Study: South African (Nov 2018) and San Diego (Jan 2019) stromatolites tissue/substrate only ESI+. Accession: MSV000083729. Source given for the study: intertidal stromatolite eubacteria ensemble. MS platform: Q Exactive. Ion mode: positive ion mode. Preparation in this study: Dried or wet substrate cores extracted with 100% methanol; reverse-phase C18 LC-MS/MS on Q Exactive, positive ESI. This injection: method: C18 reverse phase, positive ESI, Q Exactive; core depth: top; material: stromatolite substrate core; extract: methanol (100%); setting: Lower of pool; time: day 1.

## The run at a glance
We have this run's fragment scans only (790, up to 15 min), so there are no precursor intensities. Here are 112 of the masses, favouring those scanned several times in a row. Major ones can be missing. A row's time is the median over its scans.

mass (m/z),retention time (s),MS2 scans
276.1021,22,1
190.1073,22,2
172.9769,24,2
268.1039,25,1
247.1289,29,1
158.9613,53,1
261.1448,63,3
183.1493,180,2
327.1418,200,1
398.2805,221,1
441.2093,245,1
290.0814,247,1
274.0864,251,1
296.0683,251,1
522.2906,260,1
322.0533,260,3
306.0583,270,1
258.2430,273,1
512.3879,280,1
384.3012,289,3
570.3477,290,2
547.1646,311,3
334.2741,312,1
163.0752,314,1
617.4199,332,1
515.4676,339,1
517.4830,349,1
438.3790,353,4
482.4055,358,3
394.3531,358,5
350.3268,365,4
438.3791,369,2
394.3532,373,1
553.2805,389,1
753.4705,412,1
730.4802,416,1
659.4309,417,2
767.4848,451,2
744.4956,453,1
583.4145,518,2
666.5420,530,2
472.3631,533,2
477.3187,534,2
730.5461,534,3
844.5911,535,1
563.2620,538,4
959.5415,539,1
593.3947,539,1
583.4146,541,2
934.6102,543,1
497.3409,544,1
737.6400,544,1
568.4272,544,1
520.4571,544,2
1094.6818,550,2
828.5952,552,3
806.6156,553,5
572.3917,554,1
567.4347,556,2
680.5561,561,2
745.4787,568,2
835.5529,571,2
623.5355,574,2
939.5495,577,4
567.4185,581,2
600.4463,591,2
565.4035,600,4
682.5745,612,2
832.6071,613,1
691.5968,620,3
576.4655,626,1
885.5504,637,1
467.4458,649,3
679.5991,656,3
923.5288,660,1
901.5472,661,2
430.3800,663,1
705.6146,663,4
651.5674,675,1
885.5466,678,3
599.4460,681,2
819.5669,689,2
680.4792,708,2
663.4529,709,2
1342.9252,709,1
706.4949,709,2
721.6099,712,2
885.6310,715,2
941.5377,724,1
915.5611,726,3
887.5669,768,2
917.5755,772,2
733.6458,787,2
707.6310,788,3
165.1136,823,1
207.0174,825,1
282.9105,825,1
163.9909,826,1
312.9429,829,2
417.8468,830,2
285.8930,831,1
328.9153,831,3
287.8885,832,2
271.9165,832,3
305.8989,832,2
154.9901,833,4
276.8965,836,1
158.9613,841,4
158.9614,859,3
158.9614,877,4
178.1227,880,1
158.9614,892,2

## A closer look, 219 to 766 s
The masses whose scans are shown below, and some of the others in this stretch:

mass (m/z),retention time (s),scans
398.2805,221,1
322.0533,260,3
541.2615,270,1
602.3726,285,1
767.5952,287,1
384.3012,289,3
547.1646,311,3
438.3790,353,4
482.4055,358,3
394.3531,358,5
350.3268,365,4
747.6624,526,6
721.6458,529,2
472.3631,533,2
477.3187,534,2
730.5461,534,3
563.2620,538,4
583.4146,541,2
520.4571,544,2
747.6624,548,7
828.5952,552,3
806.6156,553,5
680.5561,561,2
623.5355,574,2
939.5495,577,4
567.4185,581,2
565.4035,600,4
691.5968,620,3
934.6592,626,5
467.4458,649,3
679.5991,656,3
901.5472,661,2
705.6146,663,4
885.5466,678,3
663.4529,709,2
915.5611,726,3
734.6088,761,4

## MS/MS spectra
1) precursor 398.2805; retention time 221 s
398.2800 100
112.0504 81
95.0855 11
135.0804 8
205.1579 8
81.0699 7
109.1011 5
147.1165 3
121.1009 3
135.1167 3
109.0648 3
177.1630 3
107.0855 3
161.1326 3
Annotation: Tentative composition C24H36N3O2+.
Fragment ions:
81.0699: C6H9+
95.0855: C7H11+
109.1011: C8H13+
112.0504: C4H6N3O+
121.1009: C9H13+
135.0804: C9H11O+
147.1165: C11H15+
205.1579: C14H21O+
398.2800: C24H36N3O2+ (precursor)
Possible structures (probability):
CC1(O)CCC2(C)C3=CCC4(C)C(C(=O)Cn5ccnn5)CCC4C3CCC2C1 as [M+H]+: 0.11
CC1(O)CCC2(C)C3=CCC4(C)C(C(=O)Cn5nccn5)CCC4C3CCC2C1 as [M+H]+: 0.09
Cn1ncn(CC(=O)C2CCC3C4CCC5CC(C)(O)CCC5C4CCC23C)c1=O as [M+H-H2O]+: 0.06
not listed: 0.74

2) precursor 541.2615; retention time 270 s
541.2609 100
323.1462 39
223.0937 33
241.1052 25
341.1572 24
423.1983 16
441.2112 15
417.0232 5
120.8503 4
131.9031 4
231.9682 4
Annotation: Ion C25H42NaO11+, likely [M+Na]+ of C25H42O11; structure open.
Fragment ions:
223.0937: C10H16NaO4+
241.1052: C10H18NaO5+
323.1462: C15H24NaO6+
341.1572: C15H26NaO7+
423.1983: C20H32NaO8+
541.2609: C25H42NaO11+ (precursor)

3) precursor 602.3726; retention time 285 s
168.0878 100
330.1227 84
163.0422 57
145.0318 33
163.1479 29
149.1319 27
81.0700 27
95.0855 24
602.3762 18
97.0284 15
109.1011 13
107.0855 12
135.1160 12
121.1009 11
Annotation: Small ions: 163.1479 C12H19+, 149.1319 C11H17+, 135.1160 C10H15+, 121.1009 C9H13+, 109.1011 C8H13+, 107.0855 C8H11+, 95.0855 C7H11+, 81.0700 C6H9+.

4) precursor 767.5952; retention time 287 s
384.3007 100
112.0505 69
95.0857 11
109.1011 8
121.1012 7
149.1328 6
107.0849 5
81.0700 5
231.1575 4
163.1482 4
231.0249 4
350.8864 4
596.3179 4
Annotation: Possibly a dimer of the ion at 384.3007. Small ions: 149.1328 C11H17+, 121.1012 C9H13+, 109.1011 C8H13+, 107.0849 C8H11+, 95.0857 C7H11+.

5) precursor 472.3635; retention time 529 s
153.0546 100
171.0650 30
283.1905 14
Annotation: Tentative composition C26H50NO6+.
Fragment ions:
153.0546: C8H9O3+
171.0650: C8H11O4+
283.1905: C16H27O4+

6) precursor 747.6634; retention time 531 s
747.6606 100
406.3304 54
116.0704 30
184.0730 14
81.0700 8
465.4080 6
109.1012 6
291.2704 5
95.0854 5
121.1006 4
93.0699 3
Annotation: Small ions: 121.1006 C9H13+, 116.0704 C5H10NO2+, 109.1012 C8H13+, 95.0854 C7H11+, 93.0699 C7H9+, 81.0700 C6H9+.

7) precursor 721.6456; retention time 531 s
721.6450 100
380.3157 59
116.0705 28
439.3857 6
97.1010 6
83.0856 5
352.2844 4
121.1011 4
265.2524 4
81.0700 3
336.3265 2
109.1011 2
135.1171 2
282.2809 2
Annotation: Small ions: 121.1011 C9H13+, 116.0705 C5H10NO2+, 97.1010 C7H13+, 83.0856 C6H11+, 81.0700 C6H9+. Formula candidates: C44H85N2O5+, score 0.29.

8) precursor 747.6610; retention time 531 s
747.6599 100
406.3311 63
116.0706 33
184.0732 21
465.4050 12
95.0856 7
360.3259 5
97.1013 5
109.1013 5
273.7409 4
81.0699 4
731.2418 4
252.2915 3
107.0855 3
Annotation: Small ions: 116.0706 C5H10NO2+, 109.1013 C8H13+, 107.0855 C8H11+, 97.1013 C7H13+, 95.0856 C7H11+, 81.0699 C6H9+.

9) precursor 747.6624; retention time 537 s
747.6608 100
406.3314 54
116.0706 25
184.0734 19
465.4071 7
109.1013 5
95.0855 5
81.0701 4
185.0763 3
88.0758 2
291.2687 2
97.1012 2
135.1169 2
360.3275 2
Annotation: Small ions: 116.0706 C5H10NO2+, 109.1013 C8H13+, 95.0855 C7H11+, 81.0701 C6H9+.

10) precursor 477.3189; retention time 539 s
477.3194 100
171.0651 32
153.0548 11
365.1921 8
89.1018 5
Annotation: Ion C26H46NaO6+, likely [M+Na]+ of C26H46O6; structure open. A better scan would help confirm this.
Fragment ions:
153.0548: C8H9O3+
171.0651: C8H11O4+
365.1921: C18H30NaO6+
477.3194: C26H46NaO6+ (precursor)

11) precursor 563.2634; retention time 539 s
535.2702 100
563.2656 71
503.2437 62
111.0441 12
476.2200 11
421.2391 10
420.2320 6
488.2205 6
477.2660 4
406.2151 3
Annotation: Tentative composition C34H35N4O4+. Class: Tetrapyrroles and derivatives.
Fragment ions:
111.0441: C6H7O2+
420.2320: C30H30NO+
476.2200: C32H30NO3+
477.2660: C31H33N4O+
488.2205: C33H30NO3+
503.2437: C32H31N4O2+
535.2702: C33H35N4O3+
563.2656: C34H35N4O4+ (precursor)
Possible structures for C34H34N4O4 [M+H]+ (probability):
C=CC1=C(C)c2cc3[nH]c(cc4nc(cc5[nH]c(cc1n2)c(C)c5CCC(=O)O)C(CCOC=O)=C4C)c(C)c3C=C: 0.20
not listed: 0.80

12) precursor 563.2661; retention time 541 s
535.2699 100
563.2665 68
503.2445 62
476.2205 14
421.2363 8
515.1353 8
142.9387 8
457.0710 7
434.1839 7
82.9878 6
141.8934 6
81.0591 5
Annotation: Tentative composition C34H35N4O4+. Class: Tetrapyrroles and derivatives.
Fragment ions:
434.1839: C28H24N3O2+
476.2205: C32H30NO3+
503.2445: C32H31N4O2+
535.2699: C33H35N4O3+
563.2665: C34H35N4O4+ (precursor)
Possible structures for C34H34N4O4 [M+H]+ (probability):
C=CC1=C(C)c2cc3[nH]c(cc4nc(cc5[nH]c(cc1n2)c(C)c5CCC(=O)O)C(CCOC=O)=C4C)c(C)c3C=C: 0.20
not listed: 0.80

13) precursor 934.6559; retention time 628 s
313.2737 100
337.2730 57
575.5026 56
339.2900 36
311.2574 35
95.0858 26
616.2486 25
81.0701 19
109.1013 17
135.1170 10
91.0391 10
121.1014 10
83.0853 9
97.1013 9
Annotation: Small ions: 135.1170 C10H15+, 121.1014 C9H13+, 109.1013 C8H13+, 97.1013 C7H13+, 95.0858 C7H11+, 91.0391 C3H7O3+, 83.0853 C6H11+, 81.0701 C6H9+.

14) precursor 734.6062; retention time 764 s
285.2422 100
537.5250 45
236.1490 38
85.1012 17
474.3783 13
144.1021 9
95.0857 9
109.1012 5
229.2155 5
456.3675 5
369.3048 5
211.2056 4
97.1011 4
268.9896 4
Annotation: Tentative composition C41H85NO7P+.
Fragment ions:
85.1012: C6H13+
95.0857: C7H11+
97.1011: C7H13+
109.1012: C8H13+
144.1021: C7H14NO2+
211.2056: C14H27O+
229.2155: C14H29O2+
285.2422: C17H33O3+
537.5250: C35H69O3+

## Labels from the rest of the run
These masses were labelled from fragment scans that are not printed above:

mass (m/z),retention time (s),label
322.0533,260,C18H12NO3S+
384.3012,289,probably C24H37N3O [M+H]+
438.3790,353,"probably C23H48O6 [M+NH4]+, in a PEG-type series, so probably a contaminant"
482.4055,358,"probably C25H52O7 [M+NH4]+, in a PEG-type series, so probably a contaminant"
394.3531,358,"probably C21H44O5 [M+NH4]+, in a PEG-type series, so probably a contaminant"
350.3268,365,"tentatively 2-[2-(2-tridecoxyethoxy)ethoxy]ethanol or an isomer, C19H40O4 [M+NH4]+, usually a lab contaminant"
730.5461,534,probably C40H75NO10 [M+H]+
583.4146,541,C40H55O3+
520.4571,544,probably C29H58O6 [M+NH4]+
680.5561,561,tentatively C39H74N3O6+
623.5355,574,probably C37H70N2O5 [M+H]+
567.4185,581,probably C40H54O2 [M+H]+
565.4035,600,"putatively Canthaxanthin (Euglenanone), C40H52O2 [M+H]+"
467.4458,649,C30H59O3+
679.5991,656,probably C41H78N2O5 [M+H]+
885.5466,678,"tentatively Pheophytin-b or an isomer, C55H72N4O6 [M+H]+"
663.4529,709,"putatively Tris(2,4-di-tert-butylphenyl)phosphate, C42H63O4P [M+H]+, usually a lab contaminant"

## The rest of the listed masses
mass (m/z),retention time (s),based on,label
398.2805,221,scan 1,tentatively C24H36N3O2+
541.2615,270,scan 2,probably C25H42O11 [M+Na]+
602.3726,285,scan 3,unlabelled
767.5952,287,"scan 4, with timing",probably [2M+H]+ of the molecule that gives 384.3012 (C24H37N3O)
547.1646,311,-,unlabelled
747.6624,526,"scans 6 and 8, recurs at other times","unlabelled (perhaps background, or a peak's tail)"
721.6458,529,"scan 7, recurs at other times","unlabelled (perhaps background, or a peak's tail)"
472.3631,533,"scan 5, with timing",probably [M+NH4]+ of the molecule that gives 477.3187 (C26H46O6)
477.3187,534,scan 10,probably C26H46O6 [M+Na]+
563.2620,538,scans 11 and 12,tentatively C34H35N4O4+
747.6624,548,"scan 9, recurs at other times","unlabelled (perhaps background, or a peak's tail)"
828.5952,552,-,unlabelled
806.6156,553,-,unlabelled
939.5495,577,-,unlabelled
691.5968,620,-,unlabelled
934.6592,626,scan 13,unlabelled
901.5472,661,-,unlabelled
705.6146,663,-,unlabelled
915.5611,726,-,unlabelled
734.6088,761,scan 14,tentatively C41H85NO7P+

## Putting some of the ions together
- At 289 s, 2 masses probably come from one molecule, C24H37N3O: 384.3012 [M+H]+ and 767.5952 [2M+H]+.
- At 534 s, 2 masses probably come from one molecule, C26H46O6: 477.3187 [M+Na]+ and 472.3631 [M+NH4]+.